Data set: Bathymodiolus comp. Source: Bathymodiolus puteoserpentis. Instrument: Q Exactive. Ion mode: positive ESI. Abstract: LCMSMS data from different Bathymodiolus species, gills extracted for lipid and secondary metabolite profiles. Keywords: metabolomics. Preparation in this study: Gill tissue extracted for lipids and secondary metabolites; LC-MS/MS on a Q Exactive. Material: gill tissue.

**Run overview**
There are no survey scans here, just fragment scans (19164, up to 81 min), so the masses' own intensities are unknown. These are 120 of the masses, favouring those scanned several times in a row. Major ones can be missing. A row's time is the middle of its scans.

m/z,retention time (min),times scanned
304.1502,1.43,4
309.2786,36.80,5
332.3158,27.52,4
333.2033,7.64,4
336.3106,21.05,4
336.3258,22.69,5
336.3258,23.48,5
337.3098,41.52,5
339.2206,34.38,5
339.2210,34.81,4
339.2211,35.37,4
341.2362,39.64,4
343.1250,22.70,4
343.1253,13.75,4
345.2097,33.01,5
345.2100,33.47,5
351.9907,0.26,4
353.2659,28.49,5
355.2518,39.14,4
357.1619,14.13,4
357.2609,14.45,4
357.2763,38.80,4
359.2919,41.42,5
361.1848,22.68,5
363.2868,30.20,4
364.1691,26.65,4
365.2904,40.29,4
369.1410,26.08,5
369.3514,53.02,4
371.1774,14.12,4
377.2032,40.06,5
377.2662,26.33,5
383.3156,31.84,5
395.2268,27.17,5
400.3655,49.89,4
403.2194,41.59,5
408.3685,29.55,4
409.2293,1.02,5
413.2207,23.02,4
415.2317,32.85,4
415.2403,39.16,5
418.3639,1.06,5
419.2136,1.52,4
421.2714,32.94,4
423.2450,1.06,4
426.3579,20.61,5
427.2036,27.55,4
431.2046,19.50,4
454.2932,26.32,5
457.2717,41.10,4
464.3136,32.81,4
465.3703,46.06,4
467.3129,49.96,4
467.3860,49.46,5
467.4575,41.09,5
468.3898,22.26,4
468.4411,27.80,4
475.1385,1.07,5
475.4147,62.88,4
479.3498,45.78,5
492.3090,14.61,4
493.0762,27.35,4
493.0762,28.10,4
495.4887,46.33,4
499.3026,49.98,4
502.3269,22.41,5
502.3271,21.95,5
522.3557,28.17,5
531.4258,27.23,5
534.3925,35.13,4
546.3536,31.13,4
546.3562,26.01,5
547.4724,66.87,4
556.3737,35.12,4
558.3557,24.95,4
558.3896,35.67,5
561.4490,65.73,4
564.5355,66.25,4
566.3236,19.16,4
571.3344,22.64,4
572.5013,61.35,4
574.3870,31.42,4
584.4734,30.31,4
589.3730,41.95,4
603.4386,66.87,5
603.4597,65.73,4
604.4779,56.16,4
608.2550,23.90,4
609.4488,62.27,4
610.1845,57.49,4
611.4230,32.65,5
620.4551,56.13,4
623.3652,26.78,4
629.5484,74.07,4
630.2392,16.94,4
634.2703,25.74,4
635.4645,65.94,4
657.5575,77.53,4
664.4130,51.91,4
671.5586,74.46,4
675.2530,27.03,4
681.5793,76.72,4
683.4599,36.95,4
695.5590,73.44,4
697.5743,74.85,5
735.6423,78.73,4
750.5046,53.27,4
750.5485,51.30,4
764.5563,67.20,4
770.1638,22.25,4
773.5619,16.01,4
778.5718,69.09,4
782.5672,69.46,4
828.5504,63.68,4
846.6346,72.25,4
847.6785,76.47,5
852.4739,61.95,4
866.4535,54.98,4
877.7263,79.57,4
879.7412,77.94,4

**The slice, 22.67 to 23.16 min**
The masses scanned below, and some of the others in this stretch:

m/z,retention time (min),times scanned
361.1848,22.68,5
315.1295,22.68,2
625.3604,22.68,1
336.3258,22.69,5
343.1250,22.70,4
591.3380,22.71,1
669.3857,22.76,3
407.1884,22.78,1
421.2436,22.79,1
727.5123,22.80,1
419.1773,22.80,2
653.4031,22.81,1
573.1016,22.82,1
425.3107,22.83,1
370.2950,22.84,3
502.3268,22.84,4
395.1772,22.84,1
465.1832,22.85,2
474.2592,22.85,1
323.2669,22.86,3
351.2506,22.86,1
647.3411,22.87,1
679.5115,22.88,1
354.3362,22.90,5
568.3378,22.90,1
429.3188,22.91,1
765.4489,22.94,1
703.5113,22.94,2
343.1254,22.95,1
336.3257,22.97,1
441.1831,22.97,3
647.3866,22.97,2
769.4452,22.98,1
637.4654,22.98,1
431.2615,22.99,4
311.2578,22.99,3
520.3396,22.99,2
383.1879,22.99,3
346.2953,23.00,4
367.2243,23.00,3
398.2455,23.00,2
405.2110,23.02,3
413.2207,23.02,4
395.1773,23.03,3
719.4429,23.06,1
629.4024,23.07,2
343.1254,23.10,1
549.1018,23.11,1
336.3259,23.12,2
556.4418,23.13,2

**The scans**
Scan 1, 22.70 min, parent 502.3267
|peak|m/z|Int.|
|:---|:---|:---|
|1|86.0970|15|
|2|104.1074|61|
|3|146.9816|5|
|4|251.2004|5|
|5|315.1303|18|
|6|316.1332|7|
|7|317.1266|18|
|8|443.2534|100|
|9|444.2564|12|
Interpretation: Ion C24H50NNaO6P+, likely [M+Na]+ of C24H50NO6P; structure open.
Fragment ions:
86.0970: C5H12N+
104.1074: C5H14NO+
146.9816: C2H5NaO4P+
443.2534: C21H41NaO6P+ (loss of C3H9N)

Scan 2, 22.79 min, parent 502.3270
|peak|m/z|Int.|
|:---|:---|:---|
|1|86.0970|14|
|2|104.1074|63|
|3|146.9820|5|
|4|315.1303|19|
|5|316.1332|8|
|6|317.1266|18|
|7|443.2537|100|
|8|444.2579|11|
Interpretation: Ion C24H50NNaO6P+, likely [M+Na]+ of C24H50NO6P; structure open. Class: Glycerophospholipids.
Fragment ions:
86.0970: C5H12N+
104.1074: C5H14NO+
146.9820: C2H5NaO4P+
443.2537: C21H41NaO6P+ (loss of C3H9N)

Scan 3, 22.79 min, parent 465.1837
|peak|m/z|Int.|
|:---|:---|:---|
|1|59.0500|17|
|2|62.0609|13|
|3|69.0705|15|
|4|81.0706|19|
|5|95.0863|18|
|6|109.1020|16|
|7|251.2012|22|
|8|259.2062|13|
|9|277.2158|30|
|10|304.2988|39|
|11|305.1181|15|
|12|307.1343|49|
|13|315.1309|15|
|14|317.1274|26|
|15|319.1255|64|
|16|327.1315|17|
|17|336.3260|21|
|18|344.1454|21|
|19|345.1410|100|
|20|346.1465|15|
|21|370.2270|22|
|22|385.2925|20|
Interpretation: Losses from the precursor: C6H10O4 to 319.1255. Small ions: 109.1020 C8H13+, 95.0863 C7H11+, 81.0706 C6H9+, 69.0705 C5H9+. Formula: undetermined. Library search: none.

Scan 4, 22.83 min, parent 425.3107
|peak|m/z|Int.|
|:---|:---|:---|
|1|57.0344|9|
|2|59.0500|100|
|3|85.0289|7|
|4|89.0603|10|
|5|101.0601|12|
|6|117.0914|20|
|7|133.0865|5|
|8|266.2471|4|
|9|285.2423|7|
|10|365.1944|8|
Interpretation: Likely PPG (7), CC(O)COC(C)COC(C)COC(C)COC(C)COC(C)COC(C)CO (C21H44O8, [M+H]+).
Fragment ions:
57.0344: C3H5O+
59.0500: C3H7O+
85.0289: C4H5O2+
89.0603: C4H9O2+ (*COC(C)CO)
101.0601: C5H9O2+
117.0914: C6H13O2+
133.0865: C6H13O3+
Candidates for C21H44O8 [M+H]+, with the chance of each:
PPG (7), CC(O)COC(C)COC(C)COC(C)COC(C)COC(C)COC(C)CO: 0.70
other: 0.30

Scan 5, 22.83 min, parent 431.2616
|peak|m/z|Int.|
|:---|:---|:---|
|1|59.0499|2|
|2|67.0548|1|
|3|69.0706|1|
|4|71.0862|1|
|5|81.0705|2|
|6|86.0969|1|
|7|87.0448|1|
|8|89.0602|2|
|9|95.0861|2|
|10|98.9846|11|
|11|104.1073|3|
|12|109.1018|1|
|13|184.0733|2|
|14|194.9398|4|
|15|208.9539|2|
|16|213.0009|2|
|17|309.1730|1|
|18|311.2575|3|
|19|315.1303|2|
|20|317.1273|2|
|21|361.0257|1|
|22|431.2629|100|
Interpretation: Ion formula probably C20H40NaO8+. This ion alone may not settle the call.
Fragment ions:
59.0499: C3H7O+
67.0548: C5H7+
69.0706: C5H9+
71.0862: C5H11+
81.0705: C6H9+
87.0448: C4H7O2+
89.0602: C4H9O2+
95.0861: C7H11+
109.1018: C8H13+
311.2575: C17H36NaO3+
431.2629: precursor

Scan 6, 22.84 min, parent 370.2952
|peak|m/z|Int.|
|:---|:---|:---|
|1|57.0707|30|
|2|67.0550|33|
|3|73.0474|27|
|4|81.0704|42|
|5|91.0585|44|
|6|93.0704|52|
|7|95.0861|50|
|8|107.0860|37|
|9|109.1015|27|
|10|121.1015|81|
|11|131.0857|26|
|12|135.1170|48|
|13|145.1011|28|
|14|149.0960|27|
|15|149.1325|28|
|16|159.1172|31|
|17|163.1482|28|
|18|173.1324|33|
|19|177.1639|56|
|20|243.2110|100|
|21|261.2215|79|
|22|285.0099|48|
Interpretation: Tentatively the lipid MG 18:3 (C21H36O4, [M+NH4]+).
Fragment ions:
57.0707: C4H9+
67.0550: C5H7+
81.0704: C6H9+
93.0704: C7H9+
95.0861: C7H11+
107.0860: C8H11+
109.1015: C8H13+
121.1015: C9H13+
131.0857: C10H11+
135.1170: C10H15+
145.1011: C11H13+
149.0960: C10H13O+
149.1325: C11H17+
159.1172: C12H15+
163.1482: C12H19+
173.1324: C13H17+
177.1639: C13H21+
243.2110: C18H27+
261.2215: C18H29O+

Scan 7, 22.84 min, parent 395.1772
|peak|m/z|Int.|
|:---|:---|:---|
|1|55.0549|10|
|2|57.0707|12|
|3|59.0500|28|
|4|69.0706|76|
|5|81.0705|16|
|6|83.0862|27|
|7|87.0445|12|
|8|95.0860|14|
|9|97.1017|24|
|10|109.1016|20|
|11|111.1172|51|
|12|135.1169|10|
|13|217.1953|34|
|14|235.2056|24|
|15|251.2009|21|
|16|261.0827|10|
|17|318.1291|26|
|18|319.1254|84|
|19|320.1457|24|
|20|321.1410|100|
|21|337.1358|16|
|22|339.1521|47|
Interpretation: Losses from the precursor: C2H5NO2 to 320.1457. Small ions: 135.1169 C10H15+, 111.1172 C8H15+, 109.1016 C8H13+, 97.1017 C7H13+, 95.0860 C7H11+, 87.0445 C4H7O2+, 83.0862 C6H11+, 81.0705 C6H9+, 69.0706 C5H9+, 59.0500 C3H7O+, 57.0707 C4H9+, 55.0549 C4H7+. Candidate ion formulas, none certain: C25H28ClO2+, score 0.24. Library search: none.

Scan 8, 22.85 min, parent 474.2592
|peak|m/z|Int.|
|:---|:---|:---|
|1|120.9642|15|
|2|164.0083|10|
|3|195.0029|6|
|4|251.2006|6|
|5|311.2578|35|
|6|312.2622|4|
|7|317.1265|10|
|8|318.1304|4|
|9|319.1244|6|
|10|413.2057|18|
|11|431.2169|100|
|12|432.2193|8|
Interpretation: Tentatively the lipid LPE 16:1 (C21H42NO7P, [M+Na]+).
Fragment ions:
164.0083: C2H8NNaO4P+
195.0029: C3H9NaO6P+
251.2006: C16H27O2+
311.2578: C17H36NaO3+
431.2169: C19H37NaO7P+ (loss of C2H5N)

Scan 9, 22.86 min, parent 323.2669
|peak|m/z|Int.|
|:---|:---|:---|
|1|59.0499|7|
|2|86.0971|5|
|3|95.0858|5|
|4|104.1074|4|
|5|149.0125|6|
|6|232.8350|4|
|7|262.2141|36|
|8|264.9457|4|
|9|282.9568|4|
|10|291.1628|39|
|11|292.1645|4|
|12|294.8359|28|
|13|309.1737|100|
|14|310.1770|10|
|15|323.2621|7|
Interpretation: Small ions: 86.0971 C5H12N+, 59.0499 C3H7O+. Formula: undetermined. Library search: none.

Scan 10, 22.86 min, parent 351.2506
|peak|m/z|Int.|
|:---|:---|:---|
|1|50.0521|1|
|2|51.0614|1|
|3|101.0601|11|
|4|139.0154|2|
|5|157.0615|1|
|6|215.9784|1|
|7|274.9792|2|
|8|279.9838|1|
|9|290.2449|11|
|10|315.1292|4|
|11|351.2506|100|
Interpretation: The ion is C19H36NaO4+. This ion alone may not settle the call.

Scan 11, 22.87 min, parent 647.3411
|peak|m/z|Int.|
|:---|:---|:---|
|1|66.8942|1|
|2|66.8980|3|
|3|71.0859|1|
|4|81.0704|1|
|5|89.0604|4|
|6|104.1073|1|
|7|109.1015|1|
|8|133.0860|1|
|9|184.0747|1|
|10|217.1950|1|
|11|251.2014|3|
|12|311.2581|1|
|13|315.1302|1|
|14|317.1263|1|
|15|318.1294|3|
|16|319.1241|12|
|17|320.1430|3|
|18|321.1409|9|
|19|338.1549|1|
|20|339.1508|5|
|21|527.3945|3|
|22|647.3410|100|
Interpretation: Small ions: 109.1015 C8H13+, 104.1073 C5H14NO+, 89.0604 C4H9O2+, 81.0704 C6H9+, 71.0859 C5H11+. Formula: undetermined. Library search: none.

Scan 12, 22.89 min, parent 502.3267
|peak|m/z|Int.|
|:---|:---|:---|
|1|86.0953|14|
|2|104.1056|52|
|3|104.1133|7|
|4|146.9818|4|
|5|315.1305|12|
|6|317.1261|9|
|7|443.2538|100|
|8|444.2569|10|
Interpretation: Ion C24H50NNaO6P+, likely [M+Na]+ of C24H50NO6P; structure open. A better scan would help confirm this.
Fragment ions:
146.9818: C2H5NaO4P+
443.2538: C21H41NaO6P+ (loss of C3H9N)

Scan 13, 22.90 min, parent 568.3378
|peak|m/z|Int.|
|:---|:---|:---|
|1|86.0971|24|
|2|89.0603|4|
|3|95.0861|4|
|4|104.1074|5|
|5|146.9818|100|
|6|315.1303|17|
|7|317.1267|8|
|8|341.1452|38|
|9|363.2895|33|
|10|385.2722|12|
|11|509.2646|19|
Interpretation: Likely the lipid LPC 20:3 (C28H52NO7P, [M+Na]+).
Fragment ions:
86.0971: C5H12N+
95.0861: C7H11+
104.1074: C5H14NO+
146.9818: C2H5NaO4P+
509.2646: C25H43NaO7P+ (loss of C3H9N)

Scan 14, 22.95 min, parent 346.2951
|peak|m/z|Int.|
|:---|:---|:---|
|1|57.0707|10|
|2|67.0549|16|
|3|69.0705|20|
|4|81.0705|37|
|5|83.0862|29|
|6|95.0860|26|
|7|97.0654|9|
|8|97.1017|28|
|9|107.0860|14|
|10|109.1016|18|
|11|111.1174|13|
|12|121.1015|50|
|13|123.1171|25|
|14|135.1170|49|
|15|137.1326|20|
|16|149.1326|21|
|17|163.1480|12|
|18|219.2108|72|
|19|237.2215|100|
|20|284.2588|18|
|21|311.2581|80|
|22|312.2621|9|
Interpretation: Ion C19H40NO4+, likely [M+NH4]+ of C19H36O4; structure open.
Fragment ions:
57.0707: C4H9+
67.0549: C5H7+
69.0705: C5H9+
81.0705: C6H9+
83.0862: C6H11+
95.0860: C7H11+
97.0654: C6H9O+
97.1017: C7H13+
107.0860: C8H11+
109.1016: C8H13+
111.1174: C8H15+
121.1015: C9H13+
123.1171: C9H15+
135.1170: C10H15+
137.1326: C10H17+
149.1326: C11H17+
163.1480: C12H19+
219.2108: C16H27+
237.2215: C16H29O+
284.2588: C17H34NO2+ (loss of C2H6O2)
311.2581: C19H35O3+ (loss of H2O + NH3)

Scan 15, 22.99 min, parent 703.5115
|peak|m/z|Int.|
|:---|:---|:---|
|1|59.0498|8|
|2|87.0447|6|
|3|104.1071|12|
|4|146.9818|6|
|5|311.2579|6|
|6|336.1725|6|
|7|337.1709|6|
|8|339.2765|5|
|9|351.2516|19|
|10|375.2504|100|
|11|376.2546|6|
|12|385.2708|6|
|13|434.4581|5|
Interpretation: Small ions: 104.1071 C5H14NO+, 87.0447 C4H7O2+, 59.0498 C3H7O+. Formula: undetermined. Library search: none.

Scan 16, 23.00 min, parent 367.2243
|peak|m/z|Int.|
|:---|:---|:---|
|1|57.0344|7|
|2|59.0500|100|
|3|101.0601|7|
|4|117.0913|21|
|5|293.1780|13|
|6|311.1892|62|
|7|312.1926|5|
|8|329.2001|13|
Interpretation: Appears at about the same time as scan 14, and together they fit one molecule, C19H36O4, as [M+NH4]+ there and [M+K]+ here. Tentatively the lipid MG 16:1 (C19H36O4, [M+K]+). This ion alone may not settle the call.
Fragment ions:
57.0344: C3H5O+
59.0500: C3H7O+
101.0601: C5H9O2+
117.0913: C6H13O2+

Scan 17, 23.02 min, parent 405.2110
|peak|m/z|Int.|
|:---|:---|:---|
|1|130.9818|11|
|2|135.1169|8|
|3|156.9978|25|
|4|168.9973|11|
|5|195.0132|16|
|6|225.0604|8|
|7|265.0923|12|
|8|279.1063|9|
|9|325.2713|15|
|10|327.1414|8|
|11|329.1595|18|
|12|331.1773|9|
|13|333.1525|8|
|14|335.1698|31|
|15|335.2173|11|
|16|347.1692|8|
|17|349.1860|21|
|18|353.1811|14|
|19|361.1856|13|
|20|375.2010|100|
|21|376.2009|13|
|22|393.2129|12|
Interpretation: Losses from the precursor: CH2O to 375.2010. Small ions: 135.1169 C10H15+. Formula: undetermined. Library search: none.

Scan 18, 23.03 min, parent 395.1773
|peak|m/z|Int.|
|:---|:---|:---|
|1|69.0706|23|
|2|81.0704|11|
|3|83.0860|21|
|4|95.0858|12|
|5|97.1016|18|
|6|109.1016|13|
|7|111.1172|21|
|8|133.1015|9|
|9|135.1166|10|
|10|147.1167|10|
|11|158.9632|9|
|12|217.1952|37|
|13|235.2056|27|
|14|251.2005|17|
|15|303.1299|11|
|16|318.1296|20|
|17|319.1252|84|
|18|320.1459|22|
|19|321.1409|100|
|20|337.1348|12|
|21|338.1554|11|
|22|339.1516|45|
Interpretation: Losses from the precursor: C2H5NO2 to 320.1459. Small ions: 133.1015 C10H13+, 111.1172 C8H15+, 109.1016 C8H13+, 97.1016 C7H13+, 95.0858 C7H11+, 83.0860 C6H11+, 81.0704 C6H9+, 69.0706 C5H9+. Formula: undetermined. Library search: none.

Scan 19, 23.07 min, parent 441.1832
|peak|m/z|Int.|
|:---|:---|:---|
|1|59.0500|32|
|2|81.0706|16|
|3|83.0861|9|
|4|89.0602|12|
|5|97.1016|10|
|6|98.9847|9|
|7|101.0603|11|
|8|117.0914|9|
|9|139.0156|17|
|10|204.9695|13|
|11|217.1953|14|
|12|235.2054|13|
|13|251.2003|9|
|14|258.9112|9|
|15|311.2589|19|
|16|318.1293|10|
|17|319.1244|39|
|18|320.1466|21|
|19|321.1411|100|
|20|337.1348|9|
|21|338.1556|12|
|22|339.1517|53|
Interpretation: Small ions: 117.0914 C6H13O2+, 101.0603 C5H9O2+, 97.1016 C7H13+, 89.0602 C4H9O2+, 83.0861 C6H11+, 81.0706 C6H9+. Formula: undetermined. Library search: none.

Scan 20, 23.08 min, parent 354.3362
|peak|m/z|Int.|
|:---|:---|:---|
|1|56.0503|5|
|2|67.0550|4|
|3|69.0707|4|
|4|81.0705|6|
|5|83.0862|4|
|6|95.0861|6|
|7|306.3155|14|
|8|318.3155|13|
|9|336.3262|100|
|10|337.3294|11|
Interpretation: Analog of SPB 17:1;O2; mass difference +68.0626, +C5H8. Formula C22H43NO2, [M+H]+. Treat the relationship as a lead only.
Fragment ions:
56.0503: C3H6N+
67.0550: C5H7+
69.0707: C5H9+
81.0705: C6H9+
83.0862: C6H11+
95.0861: C7H11+
306.3155: C21H40N+ (loss of CH4O2)
318.3155: C22H40N+ (loss of 2 H2O)
336.3262: C22H42NO+ (loss of H2O)

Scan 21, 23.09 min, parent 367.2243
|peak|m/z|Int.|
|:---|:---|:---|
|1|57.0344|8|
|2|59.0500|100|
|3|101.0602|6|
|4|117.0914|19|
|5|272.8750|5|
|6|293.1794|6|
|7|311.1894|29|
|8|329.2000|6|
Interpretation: Elutes with scan 14, and together they fit one molecule, C19H36O4, as [M+NH4]+ there and [M+K]+ here. That would make the ion C19H36KO4+.
Fragment ions:
57.0344: C3H5O+
59.0500: C3H7O+
101.0602: C5H9O2+
117.0914: C6H13O2+

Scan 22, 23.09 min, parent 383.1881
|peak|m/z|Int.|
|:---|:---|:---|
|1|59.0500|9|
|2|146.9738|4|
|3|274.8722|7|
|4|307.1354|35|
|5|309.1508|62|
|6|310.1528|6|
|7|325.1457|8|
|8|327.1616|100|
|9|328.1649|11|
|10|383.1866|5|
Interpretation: Probably not a sample metabolite as such: iron adduct ion, FeC14H37N3O3S+.

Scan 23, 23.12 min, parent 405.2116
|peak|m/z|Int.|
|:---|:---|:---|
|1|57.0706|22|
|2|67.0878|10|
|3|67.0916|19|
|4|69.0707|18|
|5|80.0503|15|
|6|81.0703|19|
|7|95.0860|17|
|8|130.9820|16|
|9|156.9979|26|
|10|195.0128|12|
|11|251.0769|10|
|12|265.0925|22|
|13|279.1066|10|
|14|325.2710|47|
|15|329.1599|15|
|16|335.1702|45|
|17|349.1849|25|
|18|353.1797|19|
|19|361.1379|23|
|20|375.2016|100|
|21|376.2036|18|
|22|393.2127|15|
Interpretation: Losses from the precursor: CH2O to 375.2016. Small ions: 95.0860 C7H11+, 81.0703 C6H9+, 80.0503 C5H6N+, 69.0707 C5H9+, 57.0706 C4H9+. Formula: undetermined. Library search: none.

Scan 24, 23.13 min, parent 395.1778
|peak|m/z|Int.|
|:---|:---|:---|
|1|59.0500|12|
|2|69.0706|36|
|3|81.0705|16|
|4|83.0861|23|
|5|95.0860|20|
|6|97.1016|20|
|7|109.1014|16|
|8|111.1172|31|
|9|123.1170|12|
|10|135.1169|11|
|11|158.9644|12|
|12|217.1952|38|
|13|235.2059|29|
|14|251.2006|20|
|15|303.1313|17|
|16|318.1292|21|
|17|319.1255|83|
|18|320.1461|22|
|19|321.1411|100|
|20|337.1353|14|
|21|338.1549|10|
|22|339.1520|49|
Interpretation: Losses from the precursor: C2H5NO2 to 320.1461. Small ions: 135.1169 C10H15+, 123.1170 C9H15+, 111.1172 C8H15+, 109.1014 C8H13+, 97.1016 C7H13+, 95.0860 C7H11+, 83.0861 C6H11+, 81.0705 C6H9+, 69.0706 C5H9+, 59.0500 C3H7O+. Candidate ion formulas, none certain: C25H28ClO2+, score 0.09. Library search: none.

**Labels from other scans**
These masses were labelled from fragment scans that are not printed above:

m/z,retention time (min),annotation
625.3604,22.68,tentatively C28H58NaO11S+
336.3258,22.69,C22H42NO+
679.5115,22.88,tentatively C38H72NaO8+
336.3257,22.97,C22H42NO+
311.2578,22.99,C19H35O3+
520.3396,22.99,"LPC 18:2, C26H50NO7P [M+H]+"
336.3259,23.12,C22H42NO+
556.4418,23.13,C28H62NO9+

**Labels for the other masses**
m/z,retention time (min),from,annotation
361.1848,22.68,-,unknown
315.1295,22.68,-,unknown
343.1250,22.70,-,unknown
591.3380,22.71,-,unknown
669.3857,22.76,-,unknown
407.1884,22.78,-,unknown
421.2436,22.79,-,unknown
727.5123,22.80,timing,probably [2M+Na]+ of the molecule that gives 370.2950 (tentatively MG 18:3)
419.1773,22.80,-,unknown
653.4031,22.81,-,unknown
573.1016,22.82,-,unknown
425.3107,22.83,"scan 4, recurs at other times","likely PPG (7), C21H44O8 [M+H]+, usually a lab contaminant (perhaps background, or a peak's tail)"
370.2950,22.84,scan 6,"tentatively MG 18:3, C21H36O4 [M+NH4]+"
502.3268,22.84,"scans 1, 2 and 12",probably C24H50NO6P [M+Na]+
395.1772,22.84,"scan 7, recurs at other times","unknown (perhaps background, or a peak's tail)"
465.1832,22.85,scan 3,unknown
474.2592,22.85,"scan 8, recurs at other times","tentatively LPE 16:1, C21H42NO7P [M+Na]+ (perhaps background, or a peak's tail)"
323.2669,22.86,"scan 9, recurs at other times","unknown (perhaps background, or a peak's tail)"
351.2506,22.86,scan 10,probably C19H36NaO4+
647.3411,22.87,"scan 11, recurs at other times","unknown (perhaps background, or a peak's tail)"
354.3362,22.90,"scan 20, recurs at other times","probably C22H43NO2 [M+H]+ (perhaps background, or a peak's tail)"
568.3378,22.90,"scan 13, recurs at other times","likely LPC 20:3, C28H52NO7P [M+Na]+ (perhaps background, or a peak's tail)"
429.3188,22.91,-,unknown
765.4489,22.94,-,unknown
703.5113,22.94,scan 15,unknown
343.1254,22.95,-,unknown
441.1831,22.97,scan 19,unknown
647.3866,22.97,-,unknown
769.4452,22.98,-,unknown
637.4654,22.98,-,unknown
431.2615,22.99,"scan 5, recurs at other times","tentatively C20H40NaO8+ (perhaps background, or a peak's tail)"
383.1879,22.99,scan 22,probably an iron adduct ion
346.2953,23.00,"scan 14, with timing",probably [M+NH4]+ of the molecule that gives 367.2243 (tentatively MG 16:1)
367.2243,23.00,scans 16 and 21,"tentatively MG 16:1, C19H36O4 [M+K]+"
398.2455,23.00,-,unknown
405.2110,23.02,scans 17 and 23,unknown
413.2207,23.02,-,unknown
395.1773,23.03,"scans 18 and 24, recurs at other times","unknown (perhaps background, or a peak's tail)"
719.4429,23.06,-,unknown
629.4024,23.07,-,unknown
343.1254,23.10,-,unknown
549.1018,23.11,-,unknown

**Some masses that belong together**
- At 22.84 min, 2 masses probably come from one molecule, tentatively MG 18:3 (C21H36O4): 370.2950 [M+NH4]+ and 727.5123 [2M+Na]+.
- At 23.00 min, 2 masses probably come from one molecule, tentatively MG 16:1 (C19H36O4): 367.2243 [M+K]+ and 346.2953 [M+NH4]+.